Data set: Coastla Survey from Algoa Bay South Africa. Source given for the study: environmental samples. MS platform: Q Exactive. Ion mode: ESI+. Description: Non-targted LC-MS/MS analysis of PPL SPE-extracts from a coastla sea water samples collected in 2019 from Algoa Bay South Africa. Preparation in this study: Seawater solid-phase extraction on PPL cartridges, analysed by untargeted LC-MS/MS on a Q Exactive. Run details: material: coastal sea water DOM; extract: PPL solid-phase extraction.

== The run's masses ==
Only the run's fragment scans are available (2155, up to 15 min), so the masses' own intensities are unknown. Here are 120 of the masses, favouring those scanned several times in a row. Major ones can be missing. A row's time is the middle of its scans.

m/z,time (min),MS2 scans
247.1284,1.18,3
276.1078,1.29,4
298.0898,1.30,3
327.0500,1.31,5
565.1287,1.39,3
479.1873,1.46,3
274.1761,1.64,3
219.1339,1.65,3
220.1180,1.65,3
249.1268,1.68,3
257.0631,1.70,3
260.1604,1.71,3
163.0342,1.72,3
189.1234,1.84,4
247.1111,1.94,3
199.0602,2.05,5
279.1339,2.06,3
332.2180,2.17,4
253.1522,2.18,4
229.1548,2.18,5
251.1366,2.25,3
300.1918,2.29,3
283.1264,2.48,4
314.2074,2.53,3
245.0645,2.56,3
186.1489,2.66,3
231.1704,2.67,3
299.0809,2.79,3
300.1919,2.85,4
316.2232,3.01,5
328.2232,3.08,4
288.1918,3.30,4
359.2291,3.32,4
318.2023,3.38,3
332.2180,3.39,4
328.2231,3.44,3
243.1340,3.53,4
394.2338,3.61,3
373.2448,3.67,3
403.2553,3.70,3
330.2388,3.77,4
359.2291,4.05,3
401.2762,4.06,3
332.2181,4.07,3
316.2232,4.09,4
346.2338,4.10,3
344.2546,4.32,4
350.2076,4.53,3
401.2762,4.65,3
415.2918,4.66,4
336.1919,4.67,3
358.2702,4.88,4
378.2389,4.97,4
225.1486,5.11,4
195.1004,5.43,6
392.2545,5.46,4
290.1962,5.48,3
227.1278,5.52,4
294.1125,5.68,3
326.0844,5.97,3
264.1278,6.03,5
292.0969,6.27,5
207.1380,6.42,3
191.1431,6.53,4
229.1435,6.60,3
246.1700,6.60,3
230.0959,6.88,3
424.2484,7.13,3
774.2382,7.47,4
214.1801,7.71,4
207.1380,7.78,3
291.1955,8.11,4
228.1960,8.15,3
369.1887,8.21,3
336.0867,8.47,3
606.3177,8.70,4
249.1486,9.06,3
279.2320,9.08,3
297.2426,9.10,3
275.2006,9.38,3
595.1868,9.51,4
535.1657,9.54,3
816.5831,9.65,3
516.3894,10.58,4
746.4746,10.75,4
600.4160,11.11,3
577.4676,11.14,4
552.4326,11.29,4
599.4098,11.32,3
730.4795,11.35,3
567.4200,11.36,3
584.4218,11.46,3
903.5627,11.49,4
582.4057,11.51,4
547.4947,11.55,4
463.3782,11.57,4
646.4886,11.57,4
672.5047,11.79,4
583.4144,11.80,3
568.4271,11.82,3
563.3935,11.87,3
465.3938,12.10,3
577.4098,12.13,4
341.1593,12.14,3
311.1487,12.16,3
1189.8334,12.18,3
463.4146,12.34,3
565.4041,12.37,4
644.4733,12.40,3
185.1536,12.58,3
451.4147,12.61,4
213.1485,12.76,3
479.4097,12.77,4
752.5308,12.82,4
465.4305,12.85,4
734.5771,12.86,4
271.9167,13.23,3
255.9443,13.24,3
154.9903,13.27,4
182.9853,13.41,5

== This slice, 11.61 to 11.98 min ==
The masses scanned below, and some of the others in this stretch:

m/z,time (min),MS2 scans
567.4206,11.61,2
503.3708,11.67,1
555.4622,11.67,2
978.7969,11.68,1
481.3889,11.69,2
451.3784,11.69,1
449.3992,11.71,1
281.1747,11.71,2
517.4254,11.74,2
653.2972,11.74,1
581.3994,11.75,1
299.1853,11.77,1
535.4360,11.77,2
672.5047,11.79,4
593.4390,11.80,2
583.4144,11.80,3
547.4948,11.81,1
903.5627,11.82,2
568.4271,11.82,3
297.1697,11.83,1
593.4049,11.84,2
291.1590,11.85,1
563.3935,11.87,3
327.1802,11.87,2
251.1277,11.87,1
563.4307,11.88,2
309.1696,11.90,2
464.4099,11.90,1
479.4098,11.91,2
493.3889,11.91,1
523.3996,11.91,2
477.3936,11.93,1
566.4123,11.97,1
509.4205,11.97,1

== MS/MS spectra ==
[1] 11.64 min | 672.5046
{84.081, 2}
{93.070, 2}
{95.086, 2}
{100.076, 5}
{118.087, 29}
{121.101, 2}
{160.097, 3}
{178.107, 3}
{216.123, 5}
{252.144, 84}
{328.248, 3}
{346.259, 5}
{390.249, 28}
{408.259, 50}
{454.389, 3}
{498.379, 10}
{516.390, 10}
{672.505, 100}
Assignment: Ranked ion formulas (unconfirmed): C37H70NO9+, score 0.76. Assuming C37H70NO9+: fragments: 516.390 C28H54NO7+, 498.379 C28H52NO6+, 408.259 C19H38NO8+, 390.249 C19H36NO7+, 346.259 C18H36NO5+, 252.144 C10H22NO6+, 216.123 C10H18NO4+, 160.097 C7H14NO3+.

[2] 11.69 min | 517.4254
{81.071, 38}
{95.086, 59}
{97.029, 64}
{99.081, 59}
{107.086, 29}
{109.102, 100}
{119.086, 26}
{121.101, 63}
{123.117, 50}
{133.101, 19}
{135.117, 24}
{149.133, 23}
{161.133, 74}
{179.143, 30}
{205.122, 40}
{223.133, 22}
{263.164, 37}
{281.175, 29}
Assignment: Composition C33H57O4+; not identified further.
Fragment ions: 81.071 = C6H9+ | 95.086 = C7H11+ | 97.029 = C5H5O2+ | 99.081 = C6H11O+ | 107.086 = C8H11+ | 109.102 = C8H13+ | 119.086 = C9H11+ | 121.101 = C9H13+ | 123.117 = C9H15+ | 133.101 = C10H13+ | 135.117 = C10H15+ | 149.133 = C11H17+ | 161.133 = C12H17+ | 179.143 = C12H19O+ | 205.122 = C13H17O2+ | 223.133 = C13H19O3+ | 263.164 = C16H23O3+ | 281.175 = C16H25O4+

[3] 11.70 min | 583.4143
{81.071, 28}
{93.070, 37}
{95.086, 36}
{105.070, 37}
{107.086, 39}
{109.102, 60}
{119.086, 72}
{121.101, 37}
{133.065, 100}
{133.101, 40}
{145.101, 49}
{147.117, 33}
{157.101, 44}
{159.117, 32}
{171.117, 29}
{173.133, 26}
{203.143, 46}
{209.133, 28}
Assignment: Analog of Astaxanthin (CC(C=CC=C(C)C=CC1C(C)C(=O)C(=O)CC1(C)C)=CC=CC=C(C)C=CC=C(C)C=CC1C(C)C(=O)C(=O)CC1(C)C); mass difference -13.9793, +H2 -O. 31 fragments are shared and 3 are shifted. So [M+H]+ of C40H54O3. Reads as a carbonyl reduced to CH2. The scaffold is a hypothesis.
Fragment ions: 81.071 = C6H9+ | 93.070 = C7H9+ | 95.086 = C7H11+ | 105.070 = C8H9+ | 107.086 = C8H11+ | 109.102 = C8H13+ | 119.086 = C9H11+ | 121.101 = C9H13+ | 133.065 = C9H9O+ | 133.101 = C10H13+ | 145.101 = C11H13+ | 147.117 = C11H15+ | 157.101 = C12H13+ | 159.117 = C12H15+ | 171.117 = C13H15+ | 173.133 = C13H17+ | 209.133 = C16H17+

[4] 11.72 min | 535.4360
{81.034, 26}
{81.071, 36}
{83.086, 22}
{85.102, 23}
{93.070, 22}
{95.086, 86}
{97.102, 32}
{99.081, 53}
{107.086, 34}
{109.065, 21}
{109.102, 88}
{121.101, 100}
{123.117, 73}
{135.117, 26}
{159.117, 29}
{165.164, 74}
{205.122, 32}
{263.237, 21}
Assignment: Likely formula C33H58O5 ([M+H]+, ion C33H59O5+).
Fragment ions: 81.034 = C5H5O+ | 81.071 = C6H9+ | 83.086 = C6H11+ | 85.102 = C6H13+ | 93.070 = C7H9+ | 95.086 = C7H11+ | 97.102 = C7H13+ | 99.081 = C6H11O+ | 107.086 = C8H11+ | 109.065 = C7H9O+ | 109.102 = C8H13+ | 121.101 = C9H13+ | 123.117 = C9H15+ | 135.117 = C10H15+ | 159.117 = C12H15+ | 165.164 = C12H21+ | 205.122 = C13H17O2+ | 263.237 = C18H31O+

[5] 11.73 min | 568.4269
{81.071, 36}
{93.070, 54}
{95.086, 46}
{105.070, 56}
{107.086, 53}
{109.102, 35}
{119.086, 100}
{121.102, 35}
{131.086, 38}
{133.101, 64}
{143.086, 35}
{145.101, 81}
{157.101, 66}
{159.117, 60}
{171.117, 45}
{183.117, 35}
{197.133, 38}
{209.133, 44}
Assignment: Small ions: 171.117 C13H15+, 159.117 C12H15+, 157.101 C12H13+, 145.101 C11H13+, 143.086 C11H11+, 133.101 C10H13+, 131.086 C10H11+, 121.102 C9H13+, 119.086 C9H11+, 109.102 C8H13+, 107.086 C8H11+, 105.070 C8H9+, 95.086 C7H11+, 93.070 C7H9+, 81.071 C6H9+.

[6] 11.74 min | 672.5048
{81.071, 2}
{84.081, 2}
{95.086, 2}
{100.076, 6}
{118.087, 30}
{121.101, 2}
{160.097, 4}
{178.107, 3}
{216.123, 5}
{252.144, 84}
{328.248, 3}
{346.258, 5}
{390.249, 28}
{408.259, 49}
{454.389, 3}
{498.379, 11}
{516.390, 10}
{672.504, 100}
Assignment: Tentative composition C37H70NO9+. This ion alone may not settle the call.
Fragment ions: 100.076 = C5H10NO+ | 118.087 = C5H12NO2+ | 160.097 = C7H14NO3+ | 216.123 = C10H18NO4+ | 252.144 = C10H22NO6+ | 390.249 = C19H36NO7+ | 408.259 = C19H38NO8+ | 498.379 = C28H52NO6+ | 516.390 = C28H54NO7+ | 672.504 = precursor

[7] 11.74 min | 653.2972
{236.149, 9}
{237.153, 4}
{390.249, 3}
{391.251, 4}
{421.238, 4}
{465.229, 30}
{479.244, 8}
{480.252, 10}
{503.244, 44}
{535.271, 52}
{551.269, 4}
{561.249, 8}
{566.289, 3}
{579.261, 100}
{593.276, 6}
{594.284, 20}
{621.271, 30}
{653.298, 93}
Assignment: Likely formula C37H40N4O7 ([M+H]+, ion C37H41N4O7+).
Candidates for C37H40N4O7 [M+H]+, with the chance of each: C=Cc1c(C)c2cc3nc(c4c5nc(cc6[nH]c(cc1[nH]2)c(C)c6CC)C(C)=C5C(=O)OC4(OC)C(=O)OC)C(CCC(=O)OC)C3C (0.30) | C=Cc1c2[nH]c(c1C)C=C1N=C(C(=C(O)C(=O)OC)C3=NC(=CC4=NC(=C2)C(C)=C4CC)C(C)=C3C(=O)OC)C(CCC(=O)OC)C1C (0.24) | CCC1=C(C=O)c2cc3[nH]c(cc4nc(c5c6[nH]c(cc1n2)c(C)c6C(=O)C5(OC)C(=O)OC)C(CCC(=O)OC)C4C)c(C)c3CC (in silico) (0.03) | something else (0.43)
Fragment ions: 236.149 = C10H22NO5+ | 579.261 = C34H35N4O5+ loss of C3H6O2 | 593.276 = C35H37N4O5+ loss of C2H4O2 | 594.284 = C35H38N4O5+• | 621.271 = C36H37N4O6+ loss of CH4O | 653.298 = precursor

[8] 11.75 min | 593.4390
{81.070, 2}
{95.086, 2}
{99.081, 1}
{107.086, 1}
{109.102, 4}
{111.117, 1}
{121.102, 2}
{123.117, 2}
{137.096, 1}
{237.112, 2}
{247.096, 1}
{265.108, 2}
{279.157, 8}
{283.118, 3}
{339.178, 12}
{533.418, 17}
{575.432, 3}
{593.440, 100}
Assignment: Likely formula C33H62O7 ([M+Na]+, ion C33H62NaO7+).
Fragment ions: 81.070 = C6H9+ | 95.086 = C7H11+ | 99.081 = C6H11O+ | 107.086 = C8H11+ | 109.102 = C8H13+ | 111.117 = C8H15+ | 121.102 = C9H13+ | 123.117 = C9H15+ | 137.096 = C9H13O+ | 237.112 = C13H17O4+ | 279.157 = C14H24NaO4+ | 339.178 = C16H28NaO6+ | 533.418 = C31H58NaO5+ loss of C2H4O2 | 593.440 = precursor

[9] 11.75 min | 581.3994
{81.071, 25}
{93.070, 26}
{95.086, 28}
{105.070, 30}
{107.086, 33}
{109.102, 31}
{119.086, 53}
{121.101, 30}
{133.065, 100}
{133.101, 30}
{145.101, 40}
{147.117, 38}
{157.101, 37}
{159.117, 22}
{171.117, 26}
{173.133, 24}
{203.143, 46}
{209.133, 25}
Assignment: Likely formula C40H52O3 ([M+H]+, ion C40H53O3+).
Candidates for C40H52O3 [M+H]+, with the chance of each: Phoenicoxanthin, CC(C=CC=C(C)C=CC1=C(C)C(=O)CCC1(C)C)=CC=CC=C(C)C=CC=C(C)C=CC1=C(C)C(=O)C(O)CC1(C)C (0.15) | something else (0.85)
Fragment ions: 81.071 = C6H9+ | 93.070 = C7H9+ | 95.086 = C7H11+ | 105.070 = C8H9+ | 107.086 = C8H11+ | 109.102 = C8H13+ | 119.086 = C9H11+ | 121.101 = C9H13+ | 133.065 = C9H9O+ | 133.101 = C10H13+ | 145.101 = C11H13+ | 147.117 = C11H15+ | 157.101 = C12H13+ | 159.117 = C12H15+ | 171.117 = C13H15+ | 173.133 = C13H17+ | 203.143 = C14H19O+ | 209.133 = C16H17+

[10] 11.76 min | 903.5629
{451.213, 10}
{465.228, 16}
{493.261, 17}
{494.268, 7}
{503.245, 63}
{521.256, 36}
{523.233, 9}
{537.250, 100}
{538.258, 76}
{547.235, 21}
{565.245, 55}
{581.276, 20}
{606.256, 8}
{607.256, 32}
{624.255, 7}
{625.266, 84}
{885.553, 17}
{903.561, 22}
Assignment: Tentatively C=Cc1c(C)c2cc3nc(c4c5nc(cc6[nH]c(cc1[nH]2)c(C)c6CC)C(C)=C5C(=O)OC4(O)C(=O)OC)C(CCC(=O)OCC=C(C)CCCC(C)CCCC(C)CCCC(C)C)C3C or a related isomer (C55H74N4O7, [M+H]+).
Fragment ions: 537.250 = C32H33N4O4+ | 538.258 = C32H34N4O4+• | 547.235 = C33H31N4O4+ | 565.245 = C33H33N4O5+ | 581.276 = C34H37N4O5+ | 607.256 = C35H35N4O6+ | 625.266 = C35H37N4O7+ | 885.553 = C55H73N4O6+ loss of H2O | 903.561 = precursor

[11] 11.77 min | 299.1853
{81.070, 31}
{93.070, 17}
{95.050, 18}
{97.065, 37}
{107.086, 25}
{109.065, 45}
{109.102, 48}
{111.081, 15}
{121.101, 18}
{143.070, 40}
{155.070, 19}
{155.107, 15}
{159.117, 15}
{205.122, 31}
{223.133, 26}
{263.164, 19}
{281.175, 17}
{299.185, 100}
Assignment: Composition C16H27O5+; not identified further.
Fragment ions: 81.070 = C6H9+ | 93.070 = C7H9+ | 95.050 = C6H7O+ | 97.065 = C6H9O+ | 107.086 = C8H11+ | 109.065 = C7H9O+ | 109.102 = C8H13+ | 111.081 = C7H11O+ | 121.101 = C9H13+ | 143.070 = C7H11O3+ | 155.070 = C8H11O3+ | 155.107 = C9H15O2+ | 159.117 = C12H15+ | 205.122 = C13H17O2+ | 223.133 = C13H19O3+ loss of C3H8O2 | 263.164 = C16H23O3+ loss of 2 H2O | 281.175 = C16H25O4+ loss of H2O | 299.185 = precursor

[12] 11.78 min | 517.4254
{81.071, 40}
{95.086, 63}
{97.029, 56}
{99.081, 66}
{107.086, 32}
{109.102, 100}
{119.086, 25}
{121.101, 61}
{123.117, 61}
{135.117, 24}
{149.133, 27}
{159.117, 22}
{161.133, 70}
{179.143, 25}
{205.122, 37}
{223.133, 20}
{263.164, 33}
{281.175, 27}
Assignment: Composition C33H57O4+; not identified further.
Fragment ions: 81.071 = C6H9+ | 95.086 = C7H11+ | 97.029 = C5H5O2+ | 99.081 = C6H11O+ | 107.086 = C8H11+ | 109.102 = C8H13+ | 119.086 = C9H11+ | 121.101 = C9H13+ | 123.117 = C9H15+ | 135.117 = C10H15+ | 149.133 = C11H17+ | 159.117 = C12H15+ | 161.133 = C12H17+ | 179.143 = C12H19O+ | 205.122 = C13H17O2+ | 223.133 = C13H19O3+ | 263.164 = C16H23O3+ | 281.175 = C16H25O4+

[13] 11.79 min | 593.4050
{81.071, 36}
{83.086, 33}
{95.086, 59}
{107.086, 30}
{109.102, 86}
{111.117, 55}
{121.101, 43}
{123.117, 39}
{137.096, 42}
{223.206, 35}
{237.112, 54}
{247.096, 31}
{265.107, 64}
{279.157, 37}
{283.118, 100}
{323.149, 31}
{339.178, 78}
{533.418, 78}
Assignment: Composition C34H57O8+; not identified further.
Fragment ions: 81.071 = C6H9+ | 83.086 = C6H11+ | 95.086 = C7H11+ | 107.086 = C8H11+ | 109.102 = C8H13+ | 111.117 = C8H15+ | 121.101 = C9H13+ | 123.117 = C9H15+ | 137.096 = C9H13O+ | 223.206 = C15H27O+ | 237.112 = C13H17O4+ | 247.096 = C14H15O4+ | 265.107 = C14H17O5+ | 283.118 = C14H19O6+ | 323.149 = C17H23O6+

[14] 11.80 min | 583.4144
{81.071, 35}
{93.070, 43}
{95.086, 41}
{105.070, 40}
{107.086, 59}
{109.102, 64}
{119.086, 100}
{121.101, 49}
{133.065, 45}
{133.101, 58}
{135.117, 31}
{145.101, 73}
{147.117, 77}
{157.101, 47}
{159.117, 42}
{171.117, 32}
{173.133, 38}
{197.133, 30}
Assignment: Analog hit: Astaxanthin | CC(C=CC=C(C)C=CC1C(C)C(=O)C(=O)CC1(C)C)=CC=CC=C(C)C=CC=C(C)C=CC1C(C)C(=O)C(=O)CC1(C)C | [M+H]+ | delta -13.9793 | +H2 -O. (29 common, 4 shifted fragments) Likely C40H54O3, observed as [M+H]+. Likely change: a carbonyl reduced to CH2. The scaffold is a hypothesis.
Fragment ions: 81.071 = C6H9+ | 93.070 = C7H9+ | 95.086 = C7H11+ | 105.070 = C8H9+ | 107.086 = C8H11+ | 109.102 = C8H13+ | 119.086 = C9H11+ | 121.101 = C9H13+ | 133.065 = C9H9O+ | 133.101 = C10H13+ | 135.117 = C10H15+ | 145.101 = C11H13+ | 147.117 = C11H15+ | 157.101 = C12H13+ | 159.117 = C12H15+ | 171.117 = C13H15+ | 173.133 = C13H17+ | 197.133 = C15H17+

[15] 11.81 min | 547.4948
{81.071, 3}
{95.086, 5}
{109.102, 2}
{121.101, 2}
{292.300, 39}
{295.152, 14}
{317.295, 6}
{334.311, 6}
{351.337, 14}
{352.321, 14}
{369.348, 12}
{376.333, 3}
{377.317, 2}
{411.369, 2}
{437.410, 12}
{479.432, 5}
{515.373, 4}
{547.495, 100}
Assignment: Likely formula C33H62N4O2 ([M+H]+, ion C33H63N4O2+).
Fragment ions: 81.071 = C6H9+ | 95.086 = C7H11+ | 109.102 = C8H13+ | 121.101 = C9H13+ | 292.300 = C20H38N+ | 317.295 = C21H37N2+ | 334.311 = C22H40NO+ | 351.337 = C22H43N2O+ | 352.321 = C22H42NO2+ | 369.348 = C22H45N2O2+ | 376.333 = C23H42N3O+ | 377.317 = C23H41N2O2+ | 437.410 = C27H53N2O2+ | 479.432 = C28H55N4O2+ loss of C5H8 | 547.495 = precursor

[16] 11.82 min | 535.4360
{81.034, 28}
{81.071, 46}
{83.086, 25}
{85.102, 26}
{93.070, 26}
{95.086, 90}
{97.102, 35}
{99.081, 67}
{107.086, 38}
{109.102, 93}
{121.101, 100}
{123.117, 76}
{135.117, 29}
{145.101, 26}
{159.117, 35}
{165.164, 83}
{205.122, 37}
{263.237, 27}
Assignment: Likely formula C33H58O5 ([M+H]+, ion C33H59O5+).
Fragment ions: 81.034 = C5H5O+ | 81.071 = C6H9+ | 83.086 = C6H11+ | 85.102 = C6H13+ | 93.070 = C7H9+ | 95.086 = C7H11+ | 97.102 = C7H13+ | 99.081 = C6H11O+ | 107.086 = C8H11+ | 109.102 = C8H13+ | 121.101 = C9H13+ | 123.117 = C9H15+ | 135.117 = C10H15+ | 145.101 = C11H13+ | 159.117 = C12H15+ | 165.164 = C12H21+ | 205.122 = C13H17O2+ | 263.237 = C18H31O+

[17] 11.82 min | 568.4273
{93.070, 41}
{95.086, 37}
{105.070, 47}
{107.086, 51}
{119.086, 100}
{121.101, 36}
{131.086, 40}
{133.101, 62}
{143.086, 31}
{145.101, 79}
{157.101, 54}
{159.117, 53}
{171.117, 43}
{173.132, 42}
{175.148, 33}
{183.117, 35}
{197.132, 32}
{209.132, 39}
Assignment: Small ions: 173.132 C13H17+, 171.117 C13H15+, 159.117 C12H15+, 157.101 C12H13+, 145.101 C11H13+, 143.086 C11H11+, 133.101 C10H13+, 131.086 C10H11+, 121.101 C9H13+, 119.086 C9H11+, 107.086 C8H11+, 105.070 C8H9+, 95.086 C7H11+, 93.070 C7H9+. Ranked ion formulas (unconfirmed): C36H59NO2P+, score 0.10.

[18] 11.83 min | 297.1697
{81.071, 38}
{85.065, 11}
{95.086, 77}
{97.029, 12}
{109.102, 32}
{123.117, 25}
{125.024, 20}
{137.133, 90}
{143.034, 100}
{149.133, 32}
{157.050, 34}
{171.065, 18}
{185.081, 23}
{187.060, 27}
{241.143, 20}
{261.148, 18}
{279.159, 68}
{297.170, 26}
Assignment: Composition C16H25O5+; not identified further.
Fragment ions: 81.071 = C6H9+ | 85.065 = C5H9O+ | 95.086 = C7H11+ | 97.029 = C5H5O2+ | 109.102 = C8H13+ | 123.117 = C9H15+ | 125.024 = C6H5O3+ | 137.133 = C10H17+ | 143.034 = C6H7O4+ | 149.133 = C11H17+ | 157.050 = C7H9O4+ | 171.065 = C8H11O4+ | 185.081 = C9H13O4+ | 187.060 = C8H11O5+ | 241.143 = C13H21O4+ loss of C3H4O | 261.148 = C16H21O3+ loss of 2 H2O | 279.159 = C16H23O4+ loss of H2O | 297.170 = precursor

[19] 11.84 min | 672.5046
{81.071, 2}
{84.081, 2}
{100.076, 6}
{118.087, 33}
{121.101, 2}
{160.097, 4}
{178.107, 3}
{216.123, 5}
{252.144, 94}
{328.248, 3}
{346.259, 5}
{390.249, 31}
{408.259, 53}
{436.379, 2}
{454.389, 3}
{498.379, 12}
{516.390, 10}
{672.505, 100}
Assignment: Ranked ion formulas (unconfirmed): C37H70NO9+, score 0.79. Assuming C37H70NO9+: fragment formulas: 516.390 C28H54NO7+, 498.379 C28H52NO6+, 408.259 C19H38NO8+, 390.249 C19H36NO7+, 346.259 C18H36NO5+, 252.144 C10H22NO6+, 216.123 C10H18NO4+, 160.097 C7H14NO3+.

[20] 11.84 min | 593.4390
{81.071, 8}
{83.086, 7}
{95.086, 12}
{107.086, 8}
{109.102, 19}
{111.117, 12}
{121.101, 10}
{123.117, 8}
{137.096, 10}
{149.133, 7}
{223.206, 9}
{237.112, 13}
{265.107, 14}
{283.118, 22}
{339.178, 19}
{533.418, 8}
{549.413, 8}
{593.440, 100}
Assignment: Likely formula C33H62O7 ([M+Na]+, ion C33H62NaO7+).
Fragment ions: 81.071 = C6H9+ | 83.086 = C6H11+ | 95.086 = C7H11+ | 107.086 = C8H11+ | 109.102 = C8H13+ | 111.117 = C8H15+ | 121.101 = C9H13+ | 123.117 = C9H15+ | 137.096 = C9H13O+ | 149.133 = C11H17+ | 223.206 = C15H27O+ | 237.112 = C13H17O4+ | 339.178 = C16H28NaO6+ | 533.418 = C31H58NaO5+ loss of C2H4O2 | 549.413 = C31H58NaO6+ loss of C2H4O | 593.440 = precursor

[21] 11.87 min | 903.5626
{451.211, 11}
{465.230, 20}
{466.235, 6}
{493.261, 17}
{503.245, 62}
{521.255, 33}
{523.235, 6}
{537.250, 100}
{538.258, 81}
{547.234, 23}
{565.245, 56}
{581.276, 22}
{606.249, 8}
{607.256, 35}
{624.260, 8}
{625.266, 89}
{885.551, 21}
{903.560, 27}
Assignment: Tentatively C=Cc1c(C)c2cc3nc(c4c5nc(cc6[nH]c(cc1[nH]2)c(C)c6CC)C(C)=C5C(=O)OC4(O)C(=O)OC)C(CCC(=O)OCC=C(C)CCCC(C)CCCC(C)CCCC(C)C)C3C or a related isomer (C55H74N4O7, [M+H]+). Class: Tetrapyrroles and derivatives.
Fragment ions: 451.211 = C25H29N3O5+• | 465.230 = C29H29N4O2+ | 523.235 = C31H31N4O4+ | 537.250 = C32H33N4O4+ | 538.258 = C32H34N4O4+• | 547.234 = C33H31N4O4+ | 565.245 = C33H33N4O5+ | 581.276 = C34H37N4O5+ | 606.249 = C37H36NO7+ | 607.256 = C35H35N4O6+ | 625.266 = C35H37N4O7+ | 903.560 = precursor

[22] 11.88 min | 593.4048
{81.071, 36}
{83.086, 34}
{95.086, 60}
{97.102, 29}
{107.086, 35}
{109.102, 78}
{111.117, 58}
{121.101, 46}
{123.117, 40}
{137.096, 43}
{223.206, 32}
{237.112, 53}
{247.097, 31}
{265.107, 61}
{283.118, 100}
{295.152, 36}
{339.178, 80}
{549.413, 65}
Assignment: Composition C34H57O8+; not identified further.
Fragment ions: 81.071 = C6H9+ | 83.086 = C6H11+ | 95.086 = C7H11+ | 97.102 = C7H13+ | 107.086 = C8H11+ | 109.102 = C8H13+ | 111.117 = C8H15+ | 121.101 = C9H13+ | 123.117 = C9H15+ | 137.096 = C9H13O+ | 223.206 = C15H27O+ | 237.112 = C13H17O4+ | 247.097 = C14H15O4+ | 265.107 = C14H17O5+ | 283.118 = C14H19O6+

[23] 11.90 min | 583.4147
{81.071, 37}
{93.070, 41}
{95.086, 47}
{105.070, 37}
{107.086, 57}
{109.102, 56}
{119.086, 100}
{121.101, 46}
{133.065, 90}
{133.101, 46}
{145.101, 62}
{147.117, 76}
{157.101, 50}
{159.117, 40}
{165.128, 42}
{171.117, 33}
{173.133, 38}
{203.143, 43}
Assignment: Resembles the [M+H]+ spectrum of Astaxanthin (CC(C=CC=C(C)C=CC1C(C)C(=O)C(=O)CC1(C)C)=CC=CC=C(C)C=CC=C(C)C=CC1C(C)C(=O)C(=O)CC1(C)C, m/z 597.3938); the precursor differs by +H2 -O. 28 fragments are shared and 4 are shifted. Formula C40H54O3, [M+H]+. Most simply a carbonyl reduced to CH2, position undetermined. The scaffold is a hypothesis.
Fragment ions: 81.071 = C6H9+ | 93.070 = C7H9+ | 95.086 = C7H11+ | 105.070 = C8H9+ | 107.086 = C8H11+ | 109.102 = C8H13+ | 119.086 = C9H11+ | 121.101 = C9H13+ | 133.065 = C9H9O+ | 133.101 = C10H13+ | 145.101 = C11H13+ | 147.117 = C11H15+ | 157.101 = C12H13+ | 159.117 = C12H15+ | 171.117 = C13H15+ | 173.133 = C13H17+

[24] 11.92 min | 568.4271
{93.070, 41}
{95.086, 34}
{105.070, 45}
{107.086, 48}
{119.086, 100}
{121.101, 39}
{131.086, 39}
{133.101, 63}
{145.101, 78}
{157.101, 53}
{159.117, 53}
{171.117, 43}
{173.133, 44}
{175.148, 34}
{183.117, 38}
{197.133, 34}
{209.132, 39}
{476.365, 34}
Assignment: Small ions: 173.133 C13H17+, 171.117 C13H15+, 159.117 C12H15+, 157.101 C12H13+, 145.101 C11H13+, 133.101 C10H13+, 131.086 C10H11+, 121.101 C9H13+, 119.086 C9H11+, 107.086 C8H11+, 105.070 C8H9+, 95.086 C7H11+, 93.070 C7H9+. Ranked ion formulas (unconfirmed): C38H54N3O+, score 0.11.

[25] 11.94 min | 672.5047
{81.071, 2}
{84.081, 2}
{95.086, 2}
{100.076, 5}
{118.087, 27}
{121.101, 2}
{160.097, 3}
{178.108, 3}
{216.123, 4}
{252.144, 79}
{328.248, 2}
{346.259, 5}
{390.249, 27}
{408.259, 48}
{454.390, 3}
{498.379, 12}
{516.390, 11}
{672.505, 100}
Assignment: Tentative composition C37H70NO9+. This ion alone may not settle the call.
Fragment ions: 100.076 = C5H10NO+ | 118.087 = C5H12NO2+ | 216.123 = C10H18NO4+ | 252.144 = C10H22NO6+ | 346.259 = C18H36NO5+ | 390.249 = C19H36NO7+ | 408.259 = C19H38NO8+ | 498.379 = C28H52NO6+ | 516.390 = C28H54NO7+ | 672.505 = precursor

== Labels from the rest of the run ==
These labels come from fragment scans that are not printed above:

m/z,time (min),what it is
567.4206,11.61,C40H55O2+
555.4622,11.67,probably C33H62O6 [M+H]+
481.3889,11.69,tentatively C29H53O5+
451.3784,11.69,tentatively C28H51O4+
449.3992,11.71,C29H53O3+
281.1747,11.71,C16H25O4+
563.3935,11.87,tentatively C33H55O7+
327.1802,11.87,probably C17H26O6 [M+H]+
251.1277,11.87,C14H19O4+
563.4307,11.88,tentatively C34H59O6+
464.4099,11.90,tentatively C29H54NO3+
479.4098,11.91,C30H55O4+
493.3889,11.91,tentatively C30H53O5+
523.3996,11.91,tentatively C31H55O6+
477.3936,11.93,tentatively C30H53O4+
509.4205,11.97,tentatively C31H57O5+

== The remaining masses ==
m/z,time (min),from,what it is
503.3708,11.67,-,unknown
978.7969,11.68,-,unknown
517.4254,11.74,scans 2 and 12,C33H57O4+
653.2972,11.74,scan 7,probably C37H40N4O7 [M+H]+
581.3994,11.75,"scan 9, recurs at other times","probably C40H52O3 [M+H]+ (perhaps background, or a peak's tail)"
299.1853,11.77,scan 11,C16H27O5+
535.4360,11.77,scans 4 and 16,probably C33H58O5 [M+H]+
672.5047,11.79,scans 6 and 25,tentatively C37H70NO9+
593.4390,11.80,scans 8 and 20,probably C33H62O7 [M+Na]+
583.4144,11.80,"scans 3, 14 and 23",probably C40H54O3 [M+H]+
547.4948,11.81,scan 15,probably C33H62N4O2 [M+H]+
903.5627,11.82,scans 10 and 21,"tentatively C=Cc1c(C)c2cc3nc(c4c5nc(cc6[nH]c(cc1[nH]2)c(C)c6CC)C(C)=C5C(=O)OC4(O)C(=O)OC)C(CCC(=O)OCC=C(C)CCCC(C)CCCC(C)CCCC(C)C)C3C or an isomer, C55H74N4O7 [M+H]+"
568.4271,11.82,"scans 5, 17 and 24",unknown
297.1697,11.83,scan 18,C16H25O5+
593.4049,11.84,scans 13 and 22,C34H57O8+
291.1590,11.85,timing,probably [M+H-2H2O]+ of the molecule that gives 327.1802 (C17H26O6)
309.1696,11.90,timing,probably [M+H-H2O]+ of the molecule that gives 327.1802 (C17H26O6)
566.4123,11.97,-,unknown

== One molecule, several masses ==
- At 11.87 min, 3 masses probably come from one molecule, C17H26O6: 327.1802 [M+H]+, 309.1696 [M+H-H2O]+ and 291.1590 [M+H-2H2O]+.